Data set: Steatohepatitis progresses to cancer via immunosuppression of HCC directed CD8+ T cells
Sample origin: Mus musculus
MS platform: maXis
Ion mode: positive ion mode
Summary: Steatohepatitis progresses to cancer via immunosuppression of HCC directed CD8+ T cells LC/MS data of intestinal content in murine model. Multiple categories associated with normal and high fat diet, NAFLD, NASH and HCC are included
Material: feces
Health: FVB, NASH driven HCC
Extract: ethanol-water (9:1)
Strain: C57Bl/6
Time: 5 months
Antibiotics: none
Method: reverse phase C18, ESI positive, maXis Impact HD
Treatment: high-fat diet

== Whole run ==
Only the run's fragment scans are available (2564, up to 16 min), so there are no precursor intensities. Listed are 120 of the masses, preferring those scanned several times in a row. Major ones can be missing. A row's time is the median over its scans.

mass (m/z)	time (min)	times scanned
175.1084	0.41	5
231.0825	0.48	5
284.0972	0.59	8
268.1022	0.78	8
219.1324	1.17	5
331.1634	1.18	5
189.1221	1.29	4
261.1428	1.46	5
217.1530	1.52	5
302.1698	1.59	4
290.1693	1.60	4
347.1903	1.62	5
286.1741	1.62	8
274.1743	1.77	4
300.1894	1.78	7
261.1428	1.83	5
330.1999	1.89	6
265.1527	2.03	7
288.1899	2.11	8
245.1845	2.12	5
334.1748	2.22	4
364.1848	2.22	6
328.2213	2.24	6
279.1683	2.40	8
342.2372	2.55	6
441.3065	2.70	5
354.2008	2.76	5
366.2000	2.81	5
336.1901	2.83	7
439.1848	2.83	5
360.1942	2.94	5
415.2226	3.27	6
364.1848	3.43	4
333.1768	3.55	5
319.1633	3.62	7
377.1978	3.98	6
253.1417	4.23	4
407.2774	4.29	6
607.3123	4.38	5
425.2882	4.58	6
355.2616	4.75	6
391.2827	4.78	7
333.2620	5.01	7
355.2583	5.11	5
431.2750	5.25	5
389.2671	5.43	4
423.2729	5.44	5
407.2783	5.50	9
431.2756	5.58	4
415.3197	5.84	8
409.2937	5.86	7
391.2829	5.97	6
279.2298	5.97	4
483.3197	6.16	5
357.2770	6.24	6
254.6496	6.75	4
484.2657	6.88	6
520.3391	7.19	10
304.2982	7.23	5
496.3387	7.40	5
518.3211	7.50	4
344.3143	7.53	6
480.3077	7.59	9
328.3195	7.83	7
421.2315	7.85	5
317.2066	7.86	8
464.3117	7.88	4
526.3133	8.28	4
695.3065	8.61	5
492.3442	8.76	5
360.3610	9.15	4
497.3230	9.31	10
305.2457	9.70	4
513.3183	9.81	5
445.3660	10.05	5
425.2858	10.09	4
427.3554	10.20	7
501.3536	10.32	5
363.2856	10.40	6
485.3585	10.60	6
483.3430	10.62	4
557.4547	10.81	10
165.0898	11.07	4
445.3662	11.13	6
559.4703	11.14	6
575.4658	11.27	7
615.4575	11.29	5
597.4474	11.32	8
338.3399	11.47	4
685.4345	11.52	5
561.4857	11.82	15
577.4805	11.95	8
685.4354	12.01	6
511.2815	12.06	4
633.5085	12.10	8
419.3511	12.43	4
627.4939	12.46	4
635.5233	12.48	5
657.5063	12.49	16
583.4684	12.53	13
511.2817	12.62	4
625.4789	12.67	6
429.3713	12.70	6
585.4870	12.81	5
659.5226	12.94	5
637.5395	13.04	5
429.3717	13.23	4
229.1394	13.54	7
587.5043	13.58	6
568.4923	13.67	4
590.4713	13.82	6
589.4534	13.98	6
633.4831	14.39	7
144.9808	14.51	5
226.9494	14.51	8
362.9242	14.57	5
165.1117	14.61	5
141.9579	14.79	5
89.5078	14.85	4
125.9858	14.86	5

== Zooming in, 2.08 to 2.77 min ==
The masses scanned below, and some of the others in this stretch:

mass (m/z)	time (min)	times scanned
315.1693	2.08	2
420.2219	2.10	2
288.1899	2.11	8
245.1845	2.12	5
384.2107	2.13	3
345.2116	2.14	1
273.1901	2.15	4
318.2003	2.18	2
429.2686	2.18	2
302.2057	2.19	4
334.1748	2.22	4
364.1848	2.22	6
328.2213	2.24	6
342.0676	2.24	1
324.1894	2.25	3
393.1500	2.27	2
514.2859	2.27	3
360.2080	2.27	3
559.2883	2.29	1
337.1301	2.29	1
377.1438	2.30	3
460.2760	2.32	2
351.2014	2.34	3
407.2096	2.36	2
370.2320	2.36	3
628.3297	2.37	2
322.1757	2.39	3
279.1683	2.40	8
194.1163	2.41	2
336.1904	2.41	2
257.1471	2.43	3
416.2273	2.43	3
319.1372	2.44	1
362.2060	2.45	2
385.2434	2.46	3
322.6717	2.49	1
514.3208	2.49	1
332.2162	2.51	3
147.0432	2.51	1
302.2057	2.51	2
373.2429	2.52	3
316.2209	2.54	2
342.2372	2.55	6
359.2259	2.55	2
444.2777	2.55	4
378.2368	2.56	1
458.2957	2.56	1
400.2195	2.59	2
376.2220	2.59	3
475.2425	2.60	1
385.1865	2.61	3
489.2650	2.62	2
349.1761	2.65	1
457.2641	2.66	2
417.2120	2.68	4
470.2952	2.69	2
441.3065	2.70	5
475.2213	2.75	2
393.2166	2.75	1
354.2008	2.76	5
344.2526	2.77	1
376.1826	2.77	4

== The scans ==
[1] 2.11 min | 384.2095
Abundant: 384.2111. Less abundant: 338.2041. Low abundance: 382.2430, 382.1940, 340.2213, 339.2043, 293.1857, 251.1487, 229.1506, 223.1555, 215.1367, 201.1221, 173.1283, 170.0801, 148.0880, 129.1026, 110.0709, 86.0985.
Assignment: Neutral losses: CO2 to 340.2213, CH2O2 to 338.2041. Small ions: 129.1026 C6H13N2O+. Formula candidates: C18H30N3O6+ 0.09. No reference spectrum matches.

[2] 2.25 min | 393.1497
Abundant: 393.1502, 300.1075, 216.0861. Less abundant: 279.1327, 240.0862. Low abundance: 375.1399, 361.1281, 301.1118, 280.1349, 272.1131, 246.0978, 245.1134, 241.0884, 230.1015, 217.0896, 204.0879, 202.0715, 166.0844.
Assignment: [M+H]+ of C16H20N6O6; best candidate, uncertain: COC(=O)NC(C(=O)OC)C(O)Cc1c(C)nc2n(C)c3nc[nH]c3c(=O)n12. (p = 0.64). Class: Carboxylic acids and derivatives.
Candidates for C16H20N6O6 [M+H]+, with the chance of each: COC(=O)NC(C(=O)OC)C(O)Cc1c(C)nc2n(C)c3nc[nH]c3c(=O)n12, p=64% | COC(=O)NC(CC(O)c1c(C)nc2n(C)c3nc[nH]c3c(=O)n12)C(=O)OC (in silico), p=3% | something else, p=33%
Peak assignments: 166.0844 C9H12NO2+ | 204.0879 C9H10N5O+ | 300.1075 C14H14N5O3+ (C2H7NO3 lost) | 375.1399 C16H19N6O5+ (H2O lost) | 393.1502 precursor

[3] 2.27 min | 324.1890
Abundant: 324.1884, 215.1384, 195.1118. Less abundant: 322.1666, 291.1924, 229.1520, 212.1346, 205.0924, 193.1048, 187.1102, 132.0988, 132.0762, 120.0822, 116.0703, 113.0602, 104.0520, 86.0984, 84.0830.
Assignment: Likely formula C14H27N3O4 ([M+Na]+, ion C14H27N3NaO4+). This ion alone may not settle the call. (p = 0.90).
Peak assignments: 113.0602 C6H9O2+ | 116.0703 C5H10NO2+ | 187.1102 C13H15O+ | 205.0924 C9H14N2NaO2+ | 212.1346 C8H19N3NaO2+ | 324.1884 precursor

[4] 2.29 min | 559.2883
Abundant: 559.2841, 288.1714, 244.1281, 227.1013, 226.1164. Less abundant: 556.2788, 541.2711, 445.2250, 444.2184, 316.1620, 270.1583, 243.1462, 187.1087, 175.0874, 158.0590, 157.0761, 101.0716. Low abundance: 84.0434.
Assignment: Small ions: 101.0716 C4H9N2O+. No confident formula. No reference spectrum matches.

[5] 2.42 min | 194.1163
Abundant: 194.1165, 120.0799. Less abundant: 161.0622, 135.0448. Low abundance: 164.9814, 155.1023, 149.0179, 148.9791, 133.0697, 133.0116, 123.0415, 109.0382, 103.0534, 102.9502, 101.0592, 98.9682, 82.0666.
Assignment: Likely formula C11H15NO2 ([M+H]+, ion C11H16NO2+). (p = 0.93).
Candidates for C11H15NO2 [M+H]+, with the chance of each: Ethyl L-phenylalanate, CCOC(=O)C(N)Cc1ccccc1, p=16% | something else, p=84%
Peak assignments: 101.0592 C5H9O2+ (C6H7N lost) | 103.0534 C8H7+ (C3H9NO2 lost) | 120.0799 C8H10N+ (C3H6O2 lost) | 194.1165 precursor

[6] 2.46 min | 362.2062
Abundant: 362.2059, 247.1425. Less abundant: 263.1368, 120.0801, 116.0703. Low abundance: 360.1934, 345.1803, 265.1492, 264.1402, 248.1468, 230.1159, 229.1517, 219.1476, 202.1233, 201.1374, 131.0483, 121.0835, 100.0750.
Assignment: [M+H]+ of C19H27N3O4; a weak lead is Val-Phe-Pro, CC(C)C(N)C(=O)NC(Cc1ccccc1)C(=O)N1CCCC1C(=O)O or something close to it. (p = 0.52). Class: Carboxylic acids and derivatives.
Peak assignments: 100.0750 C5H10NO+ | 116.0703 C5H10NO2+ | 120.0801 C8H10N+ | 201.1374 C13H17N2+ | 202.1233 C13H16NO+ | 229.1517 C11H21N2O3+ | 230.1159 C14H16NO2+ | 247.1425 C14H19N2O2+ | 263.1368 C14H19N2O3+ (C5H9NO lost) | 345.1803 C19H25N2O4+ (NH3 lost) | 362.2059 precursor

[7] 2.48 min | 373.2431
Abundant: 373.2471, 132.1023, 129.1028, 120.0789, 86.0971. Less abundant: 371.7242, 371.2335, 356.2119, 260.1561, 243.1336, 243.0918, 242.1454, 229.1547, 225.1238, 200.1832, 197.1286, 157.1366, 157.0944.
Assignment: Small ions: 132.1023 C6H14NO2+, 129.1028 C6H13N2O+, 86.0971 C5H12N+. Commonly read as 86.0971 (leucine or isoleucine immonium), though other structures fit. No confident formula. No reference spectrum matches.

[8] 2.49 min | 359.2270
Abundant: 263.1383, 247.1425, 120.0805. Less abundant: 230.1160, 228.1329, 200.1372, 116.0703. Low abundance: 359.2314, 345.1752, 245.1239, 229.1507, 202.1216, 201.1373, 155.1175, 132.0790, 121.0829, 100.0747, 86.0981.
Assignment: Tentative composition C16H31N4O5+. (p = 0.59).
Peak assignments: 100.0747 C5H10NO+ | 116.0703 C5H10NO2+ | 120.0805 C8H10N+ | 132.0790 C9H10N+ | 155.1175 C8H15N2O+ | 200.1372 C9H18N3O2+ | 201.1373 C13H17N2+ | 202.1216 C13H16NO+ | 228.1329 C10H18N3O3+ | 230.1160 C14H16NO2+ | 245.1239 C9H17N4O4+ | 247.1425 C14H19N2O2+ | 263.1383 C14H19N2O3+

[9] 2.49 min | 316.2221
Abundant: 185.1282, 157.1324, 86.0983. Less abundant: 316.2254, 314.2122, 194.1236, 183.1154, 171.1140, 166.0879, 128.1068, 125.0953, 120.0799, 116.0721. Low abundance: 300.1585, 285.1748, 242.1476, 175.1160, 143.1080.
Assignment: Likely formula C15H29N3O4 ([M+H]+, ion C15H30N3O4+). A better scan would help confirm this. (p = 0.75).
Candidates for C15H29N3O4 [M+H]+, with the chance of each: Leu-Ala-Leu, CC(C)CC(N)C(=O)NC(C)C(=O)NC(CC(C)C)C(=O)O, p=11% | Ala-Ile-Ile, CCC(C)C(NC(=O)C(NC(=O)C(C)N)C(C)CC)C(=O)O, p=5% | Ala-Leu-Ile, CCC(C)C(NC(=O)C(CC(C)C)NC(=O)C(C)N)C(=O)O, p=4% | Ala-Ile-Leu, CCC(C)C(NC(=O)C(C)N)C(=O)NC(CC(C)C)C(=O)O, p=4% | Ile-Ala-Ile, CCC(C)C(N)C(=O)NC(C)C(=O)NC(C(=O)O)C(C)CC, p=4% | something else, p=72%
Peak assignments: 120.0799 C8H10N+ | 125.0953 C8H13O+ | 128.1068 C7H14NO+ | 157.1324 C8H17N2O+ | 183.1154 C14H15+ | 185.1282 C9H17N2O2+ | 242.1476 C11H20N3O3+ (C4H10O lost)

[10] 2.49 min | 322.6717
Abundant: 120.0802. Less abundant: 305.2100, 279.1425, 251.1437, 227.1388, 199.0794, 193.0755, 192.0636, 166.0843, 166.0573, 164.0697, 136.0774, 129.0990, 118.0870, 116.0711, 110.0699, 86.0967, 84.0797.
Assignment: Small ions: 120.0802 C8H10N+, 118.0870 C5H12NO2+, 116.0711 C5H10NO2+, 86.0967 C5H12N+, 84.0797 C5H10N+. Commonly read as 120.0802 (phenylalanine immonium), 86.0967 (leucine or isoleucine immonium), 84.0797 (lysine or pipecolate immonium), though other structures fit. No confident formula. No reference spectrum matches.

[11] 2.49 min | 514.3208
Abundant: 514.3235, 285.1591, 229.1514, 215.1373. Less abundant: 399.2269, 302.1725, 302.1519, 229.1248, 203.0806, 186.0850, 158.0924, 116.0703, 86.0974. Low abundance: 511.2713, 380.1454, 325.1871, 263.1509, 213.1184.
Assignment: Small ions: 116.0703 C5H10NO2+, 86.0974 C5H12N+. Commonly read as 86.0974 (leucine or isoleucine immonium), though other structures fit. No confident formula. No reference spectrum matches.

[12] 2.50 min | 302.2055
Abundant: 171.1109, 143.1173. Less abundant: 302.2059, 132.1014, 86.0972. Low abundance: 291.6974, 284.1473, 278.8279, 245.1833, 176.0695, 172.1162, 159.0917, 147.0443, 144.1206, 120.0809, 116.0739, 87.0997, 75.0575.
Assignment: Likely formula C14H27N3O4 ([M+H]+, ion C14H28N3O4+). (p = 0.71).
Candidates for C14H27N3O4 [M+H]+, with the chance of each: CC(C)CC(N)C(=O)NCC(=O)NC(CC(C)C)C(=O)O, p=7% | Gly-Leu-Leu, CC(C)CC(NC(=O)C(CC(C)C)NC(=O)CN)C(=O)O, p=6% | Gly-Leu-Ile, CCC(C)C(NC(=O)C(CC(C)C)NC(=O)CN)C(=O)O, p=6% | Gly-Ile-Leu, CCC(C)C(NC(=O)CN)C(=O)NC(CC(C)C)C(=O)O, p=4% | Ala-Val-Leu, CC(C)CC(NC(=O)C(NC(=O)C(C)N)C(C)C)C(=O)O, p=3% | something else, p=74%
Peak assignments: 86.0972 C5H12N+ | 120.0809 C8H10N+ | 132.1014 C6H14NO2+ | 143.1173 C7H15N2O+ | 147.0443 C9H7O2+ | 159.0917 C10H11N2+ | 171.1109 C8H15N2O2+ | 245.1833 C12H25N2O3+ (C2H3NO lost) | 302.2059 precursor

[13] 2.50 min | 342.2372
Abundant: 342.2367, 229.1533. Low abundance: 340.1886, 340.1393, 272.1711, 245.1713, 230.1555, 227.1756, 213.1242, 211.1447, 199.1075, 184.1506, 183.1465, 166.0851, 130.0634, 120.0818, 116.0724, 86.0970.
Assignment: Likely diprotin A, CCC(C)C(N)C(=O)N1CCCC1C(=O)NC(C(=O)O)C(C)CC or a close isomer (C17H31N3O4, [M+H]+). (p = 0.89). Class: Carboxylic acids and derivatives.
Candidates for C17H31N3O4 [M+H]+, with the chance of each: diprotin A, CCC(C)C(N)C(=O)N1CCCC1C(=O)NC(C(=O)O)C(C)CC, p=31% | Leu-Pro-Ile, CCC(C)C(NC(=O)C1CCCN1C(=O)C(N)CC(C)C)C(=O)O, p=6% | Ile-Pro-Leu, CCC(C)C(N)C(=O)N1CCCC1C(=O)NC(CC(C)C)C(=O)O, p=4% | Leu-Pro-Leu, CC(C)CC(N)C(=O)N1CCCC1C(=O)NC(CC(C)C)C(=O)O, p=3% | something else, p=56%
Peak assignments: 86.0970 C5H12N+ | 183.1465 C10H19N2O+ | 211.1447 C11H19N2O2+ | 227.1756 C12H23N2O2+ | 229.1533 C11H21N2O3+ | 342.2367 precursor

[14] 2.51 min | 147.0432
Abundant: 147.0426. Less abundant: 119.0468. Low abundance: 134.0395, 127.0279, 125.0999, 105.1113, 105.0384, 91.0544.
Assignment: Tentative composition C9H7O2+. A better scan would help confirm this.

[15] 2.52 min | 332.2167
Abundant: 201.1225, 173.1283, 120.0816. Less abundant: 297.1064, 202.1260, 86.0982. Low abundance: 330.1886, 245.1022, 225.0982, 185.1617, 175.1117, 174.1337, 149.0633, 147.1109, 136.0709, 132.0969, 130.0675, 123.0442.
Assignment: Likely formula C15H29N3O5 ([M+H]+, ion C15H30N3O5+). A better scan would help confirm this. (p = 0.92).
Peak assignments: 123.0442 C7H7O2+ | 136.0709 C3H10N3O3+ | 147.1109 C6H15N2O2+ | 173.1283 C8H17N2O2+ | 175.1117 C12H15O+ | 201.1225 C9H17N2O3+

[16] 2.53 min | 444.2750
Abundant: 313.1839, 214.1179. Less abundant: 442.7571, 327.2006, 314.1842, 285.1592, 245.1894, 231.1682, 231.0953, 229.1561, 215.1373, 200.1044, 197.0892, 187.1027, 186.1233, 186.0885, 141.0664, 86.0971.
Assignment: Small ions: 86.0971 C5H12N+. Commonly read as 86.0971 (leucine or isoleucine immonium), though other structures fit. No confident formula. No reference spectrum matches.

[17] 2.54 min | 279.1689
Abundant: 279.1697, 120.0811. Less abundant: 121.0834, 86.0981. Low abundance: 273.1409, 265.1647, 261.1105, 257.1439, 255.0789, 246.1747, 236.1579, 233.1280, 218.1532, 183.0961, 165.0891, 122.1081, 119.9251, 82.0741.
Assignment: Likely formula C15H22N2O3 ([M+H]+, ion C15H23N2O3+). (p = 0.78). Class: Carboxylic acids and derivatives. A better scan would help confirm this.
Candidates for C15H22N2O3 [M+H]+, with the chance of each: H-Leu-Phe-OH, CC(C)CC(N)C(=O)NC(Cc1ccccc1)C(=O)O, p=17% | something else, p=83%
Peak assignments: 120.0811 C8H10N+ | 165.0891 C10H13O2+ | 218.1532 C14H20NO+ (CH3NO2 lost) | 233.1280 C13H17N2O2+ (C2H6O lost) | 279.1697 precursor

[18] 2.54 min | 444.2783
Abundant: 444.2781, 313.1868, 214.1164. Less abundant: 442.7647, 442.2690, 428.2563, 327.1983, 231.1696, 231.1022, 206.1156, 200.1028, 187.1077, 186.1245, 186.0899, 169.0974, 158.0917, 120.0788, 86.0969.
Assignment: Likely formula C20H37N5O6 ([M+H]+, ion C20H38N5O6+). A better scan would help confirm this. (p = 0.90).
Peak assignments: 86.0969 C5H12N+ | 120.0788 C8H10N+ | 158.0917 C6H12N3O2+ | 169.0974 C8H13N2O2+ | 186.0899 C12H12NO+ | 187.1077 C8H15N2O3+ | 200.1028 C8H14N3O3+ | 206.1156 C12H16NO2+ | 214.1164 C9H16N3O3+ | 231.1696 C11H23N2O3+ | 327.1983 C15H27N4O4+ | 444.2781 precursor

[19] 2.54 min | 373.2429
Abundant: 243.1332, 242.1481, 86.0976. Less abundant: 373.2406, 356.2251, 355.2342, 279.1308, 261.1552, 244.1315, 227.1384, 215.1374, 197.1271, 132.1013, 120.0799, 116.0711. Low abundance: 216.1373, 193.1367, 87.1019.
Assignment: Likely formula C17H32N4O5 ([M+H]+, ion C17H33N4O5+). (p = 0.92).
Peak assignments: 116.0711 C5H10NO2+ | 120.0799 C8H10N+ | 132.1013 C6H14NO2+ | 197.1271 C10H17N2O2+ | 215.1374 C10H19N2O3+ | 216.1373 C14H18NO+ | 227.1384 C11H19N2O3+ | 242.1481 C11H20N3O3+ | 243.1332 C11H19N2O4+ | 244.1315 C15H18NO2+ | 261.1552 C10H21N4O4+ | 355.2342 C17H31N4O4+ (H2O lost) | 373.2406 precursor

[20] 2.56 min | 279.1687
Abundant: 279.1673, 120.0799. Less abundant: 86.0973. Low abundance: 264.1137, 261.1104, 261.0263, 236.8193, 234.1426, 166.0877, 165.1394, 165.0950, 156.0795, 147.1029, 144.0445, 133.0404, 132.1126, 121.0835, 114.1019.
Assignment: Likely formula C15H22N2O3 ([M+H]+, ion C15H23N2O3+). (p = 0.93). Class: Carboxylic acids and derivatives.
Candidates for C15H22N2O3 [M+H]+, with the chance of each: H-Leu-Phe-OH, CC(C)CC(N)C(=O)NC(Cc1ccccc1)C(=O)O, p=19% | 2-(2-aminohexanoylamino)-3-phenylpropanoic acid, CCCCC(N)C(=O)NC(Cc1ccccc1)C(=O)O, p=7% | H-Ile-Phe, CCC(C)C(N)C(=O)NC(Cc1ccccc1)C(=O)O, p=3% | something else, p=71%
Peak assignments: 86.0973 C5H12N+ | 120.0799 C8H10N+ | 144.0445 C9H6NO+ | 279.1673 precursor

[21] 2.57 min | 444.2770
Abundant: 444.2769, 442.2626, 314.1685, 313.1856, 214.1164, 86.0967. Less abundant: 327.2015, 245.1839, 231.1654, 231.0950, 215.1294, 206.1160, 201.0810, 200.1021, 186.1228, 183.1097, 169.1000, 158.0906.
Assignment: Tentative composition C20H38N5O6+. A better scan would help confirm this. (p = 0.73).
Peak assignments: 86.0967 C5H12N+ | 158.0906 C6H12N3O2+ | 169.1000 C13H13+ | 186.1228 C8H16N3O2+ | 200.1021 C8H14N3O3+ | 206.1160 C12H16NO2+ | 214.1164 C9H16N3O3+ | 245.1839 C12H25N2O3+ | 313.1856 C14H25N4O4+ | 314.1685 C14H24N3O5+ | 327.2015 C15H27N4O4+ | 444.2769 precursor

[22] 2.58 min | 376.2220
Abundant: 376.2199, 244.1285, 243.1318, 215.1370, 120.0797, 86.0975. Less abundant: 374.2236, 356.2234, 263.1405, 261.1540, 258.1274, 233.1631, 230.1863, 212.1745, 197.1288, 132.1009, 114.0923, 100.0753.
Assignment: Tentative composition C20H30N3O4+. (p = 0.57).
Candidates for C20H29N3O4 [M+H]+, with the chance of each: Leu-Phe-Pro, CC(C)CC(N)C(=O)NC(Cc1ccccc1)C(=O)N1CCCC1C(=O)O, p=20% | Ile-Phe-Pro, CCC(C)C(N)C(=O)NC(Cc1ccccc1)C(=O)N1CCCC1C(=O)O, p=16% | Phe-Leu-Pro, CC(C)CC(NC(=O)C(N)Cc1ccccc1)C(=O)N1CCCC1C(=O)O, p=4% | Phe-Ile-Pro, CCC(C)C(NC(=O)C(N)Cc1ccccc1)C(=O)N1CCCC1C(=O)O, p=4% | something else, p=56%
Peak assignments: 100.0753 C5H10NO+ | 120.0797 C8H10N+ | 132.1009 C6H14NO2+ | 197.1288 C10H17N2O2+ | 212.1745 C11H22N3O+ | 215.1370 C10H19N2O3+ | 233.1631 C14H21N2O+ | 243.1318 C11H19N2O4+ | 244.1285 C10H18N3O4+ | 258.1274 C19H16N+ | 263.1405 C19H19O+ | 376.2199 precursor

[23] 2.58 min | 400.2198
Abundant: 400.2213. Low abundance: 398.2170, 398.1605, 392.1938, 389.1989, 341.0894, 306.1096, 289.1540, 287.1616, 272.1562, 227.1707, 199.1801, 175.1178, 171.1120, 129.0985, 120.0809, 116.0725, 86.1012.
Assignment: Small ions: 120.0809 C8H10N+. Commonly read as 120.0809 (phenylalanine immonium), though other structures fit. No confident formula. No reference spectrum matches.

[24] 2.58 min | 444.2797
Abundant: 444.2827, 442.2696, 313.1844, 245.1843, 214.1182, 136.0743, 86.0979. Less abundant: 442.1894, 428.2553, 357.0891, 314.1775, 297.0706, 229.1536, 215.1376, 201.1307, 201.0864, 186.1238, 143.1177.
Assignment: Likely formula C20H37N5O6 ([M+H]+, ion C20H38N5O6+). A better scan would help confirm this. (p = 0.92).
Peak assignments: 136.0743 C8H10NO+ | 143.1177 C7H15N2O+ | 201.0864 C8H13N2O4+ | 214.1182 C9H16N3O3+ | 215.1376 C10H19N2O3+ | 229.1536 C11H21N2O3+ | 245.1843 C12H25N2O3+ | 313.1844 C14H25N4O4+ | 444.2827 precursor

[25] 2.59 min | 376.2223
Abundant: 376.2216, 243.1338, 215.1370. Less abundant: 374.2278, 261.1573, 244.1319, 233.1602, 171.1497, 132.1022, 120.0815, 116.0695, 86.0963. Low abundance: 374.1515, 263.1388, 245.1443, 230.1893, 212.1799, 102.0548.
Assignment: [M+H]+ of C20H29N3O4; a weak lead is Leu-Phe-Pro, CC(C)CC(N)C(=O)NC(Cc1ccccc1)C(=O)N1CCCC1C(=O)O or something close to it. A better scan would help confirm this. (p = 0.50).
Peak assignments: 86.0963 C5H12N+ | 102.0548 C4H8NO2+ | 116.0695 C5H10NO2+ | 120.0815 C8H10N+ | 132.1022 C6H14NO2+ | 171.1497 C9H19N2O+ | 215.1370 C10H19N2O3+ | 230.1893 C16H24N+ | 243.1338 C11H19N2O4+ | 244.1319 C15H18NO2+ | 261.1573 C15H21N2O2+ | 263.1388 C14H19N2O3+ | 376.2216 precursor

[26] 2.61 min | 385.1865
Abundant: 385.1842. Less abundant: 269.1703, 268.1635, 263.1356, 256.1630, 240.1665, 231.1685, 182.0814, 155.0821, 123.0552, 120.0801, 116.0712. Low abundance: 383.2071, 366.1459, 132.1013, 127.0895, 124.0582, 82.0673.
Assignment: Small ions: 120.0801 C8H10N+, 116.0712 C5H10NO2+. Commonly read as 120.0801 (phenylalanine immonium), though other structures fit. Formula candidates: C20H25N4O4+ 0.17. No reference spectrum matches.

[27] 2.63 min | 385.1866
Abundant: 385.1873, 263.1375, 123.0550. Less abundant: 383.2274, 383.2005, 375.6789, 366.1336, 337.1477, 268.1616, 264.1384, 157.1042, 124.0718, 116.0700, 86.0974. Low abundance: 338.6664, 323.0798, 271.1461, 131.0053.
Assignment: Small ions: 116.0700 C5H10NO2+. No confident formula. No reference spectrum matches.

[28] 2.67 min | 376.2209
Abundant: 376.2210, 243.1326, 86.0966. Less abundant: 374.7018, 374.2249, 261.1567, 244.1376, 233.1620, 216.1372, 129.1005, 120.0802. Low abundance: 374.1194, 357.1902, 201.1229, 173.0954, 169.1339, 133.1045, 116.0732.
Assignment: [M+H]+ of C20H29N3O4; a weak lead is Leu-Phe-Pro, CC(C)CC(N)C(=O)NC(Cc1ccccc1)C(=O)N1CCCC1C(=O)O or something close to it. A better scan would help confirm this. (p = 0.51).
Peak assignments: 86.0966 C5H12N+ | 120.0802 C8H10N+ | 129.1005 C6H13N2O+ | 169.1339 C9H17N2O+ | 173.0954 C12H13O+ | 201.1229 C9H17N2O3+ | 216.1372 C14H18NO+ | 233.1620 C14H21N2O+ | 243.1326 C11H19N2O4+ | 261.1567 C15H21N2O2+ | 376.2210 precursor

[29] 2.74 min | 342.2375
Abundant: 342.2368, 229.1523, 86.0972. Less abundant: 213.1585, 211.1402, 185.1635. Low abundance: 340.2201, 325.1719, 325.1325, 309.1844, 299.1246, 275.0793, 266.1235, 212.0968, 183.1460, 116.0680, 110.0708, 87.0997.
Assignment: Likely formula C17H31N3O4 ([M+H]+, ion C17H32N3O4+). (p = 0.81). Class: Carboxylic acids and derivatives.
Candidates for C17H31N3O4 [M+H]+, with the chance of each: diprotin A, CCC(C)C(N)C(=O)N1CCCC1C(=O)NC(C(=O)O)C(C)CC, p=15% | Leu-Pro-Leu, CC(C)CC(N)C(=O)N1CCCC1C(=O)NC(CC(C)C)C(=O)O, p=5% | Leu-Pro-Ile, CCC(C)C(NC(=O)C1CCCN1C(=O)C(N)CC(C)C)C(=O)O, p=4% | Leu-Leu-Pro, CC(C)CC(N)C(=O)NC(CC(C)C)C(=O)N1CCCC1C(=O)O, p=3% | something else, p=73%
Peak assignments: 86.0972 C5H12N+ | 110.0708 C5H8N3+ | 185.1635 C10H21N2O+ | 213.1585 C11H21N2O2+ | 229.1523 C11H21N2O3+ | 342.2368 precursor

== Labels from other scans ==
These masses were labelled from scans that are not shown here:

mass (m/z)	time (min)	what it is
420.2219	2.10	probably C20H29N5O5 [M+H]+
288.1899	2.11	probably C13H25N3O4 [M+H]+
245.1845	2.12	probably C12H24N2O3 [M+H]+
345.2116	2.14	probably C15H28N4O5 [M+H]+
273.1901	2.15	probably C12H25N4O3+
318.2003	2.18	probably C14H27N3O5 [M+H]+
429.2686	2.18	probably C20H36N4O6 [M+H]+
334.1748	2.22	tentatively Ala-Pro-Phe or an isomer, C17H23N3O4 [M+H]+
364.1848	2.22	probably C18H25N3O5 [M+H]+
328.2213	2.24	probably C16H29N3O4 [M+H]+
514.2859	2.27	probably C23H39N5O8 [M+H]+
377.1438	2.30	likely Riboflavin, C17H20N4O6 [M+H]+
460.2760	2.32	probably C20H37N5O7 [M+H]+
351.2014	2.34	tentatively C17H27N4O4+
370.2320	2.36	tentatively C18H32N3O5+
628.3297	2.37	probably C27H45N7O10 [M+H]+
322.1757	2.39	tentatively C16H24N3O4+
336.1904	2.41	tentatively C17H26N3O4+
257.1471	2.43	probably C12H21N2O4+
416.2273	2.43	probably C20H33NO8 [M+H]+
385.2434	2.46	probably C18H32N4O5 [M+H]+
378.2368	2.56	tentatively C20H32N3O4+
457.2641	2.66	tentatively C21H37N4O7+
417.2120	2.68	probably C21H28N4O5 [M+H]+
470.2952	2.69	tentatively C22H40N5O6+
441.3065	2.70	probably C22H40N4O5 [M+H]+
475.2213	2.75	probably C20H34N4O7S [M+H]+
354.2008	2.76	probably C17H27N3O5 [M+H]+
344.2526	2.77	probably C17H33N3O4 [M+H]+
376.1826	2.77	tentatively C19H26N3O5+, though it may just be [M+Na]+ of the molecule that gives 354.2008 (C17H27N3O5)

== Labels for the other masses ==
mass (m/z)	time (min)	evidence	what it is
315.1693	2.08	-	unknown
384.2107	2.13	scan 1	unknown
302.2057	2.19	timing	probably [M+H]+ of the molecule that gives 324.1894 (C14H27N3O4)
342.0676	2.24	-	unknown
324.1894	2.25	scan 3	probably C14H27N3O4 [M+Na]+
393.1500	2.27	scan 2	tentatively COC(=O)NC(C(=O)OC)C(O)Cc1c(C)nc2n(C)c3nc[nH]c3c(=O)n12, C16H20N6O6 [M+H]+
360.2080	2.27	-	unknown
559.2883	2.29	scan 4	unknown
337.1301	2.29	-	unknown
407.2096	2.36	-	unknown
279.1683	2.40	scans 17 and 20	probably C15H22N2O3 [M+H]+
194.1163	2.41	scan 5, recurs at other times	probably C11H15NO2 [M+H]+ (perhaps background, or a peak's tail)
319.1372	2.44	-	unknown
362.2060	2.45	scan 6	tentatively Val-Phe-Pro or an isomer, C19H27N3O4 [M+H]+
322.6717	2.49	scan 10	unknown
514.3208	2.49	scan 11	unknown
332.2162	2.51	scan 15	probably C15H29N3O5 [M+H]+
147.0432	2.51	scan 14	tentatively C9H7O2+
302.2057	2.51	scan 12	probably C14H27N3O4 [M+H]+
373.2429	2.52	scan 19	probably C17H32N4O5 [M+H]+
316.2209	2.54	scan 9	probably C15H29N3O4 [M+H]+
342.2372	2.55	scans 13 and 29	likely diprotin A or an isomer, C17H31N3O4 [M+H]+
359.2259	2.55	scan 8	tentatively C16H31N4O5+
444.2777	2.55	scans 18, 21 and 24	probably C20H37N5O6 [M+H]+
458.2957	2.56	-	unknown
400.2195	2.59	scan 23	unknown
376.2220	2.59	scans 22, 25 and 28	tentatively Leu-Phe-Pro or an isomer, C20H29N3O4 [M+H]+
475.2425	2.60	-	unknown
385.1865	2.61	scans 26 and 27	unknown
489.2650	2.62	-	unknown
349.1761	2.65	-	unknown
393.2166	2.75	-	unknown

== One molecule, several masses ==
- At 2.25 min, 2 masses probably come from one molecule, C14H27N3O4: 324.1894 [M+Na]+ and 302.2057 [M+H]+.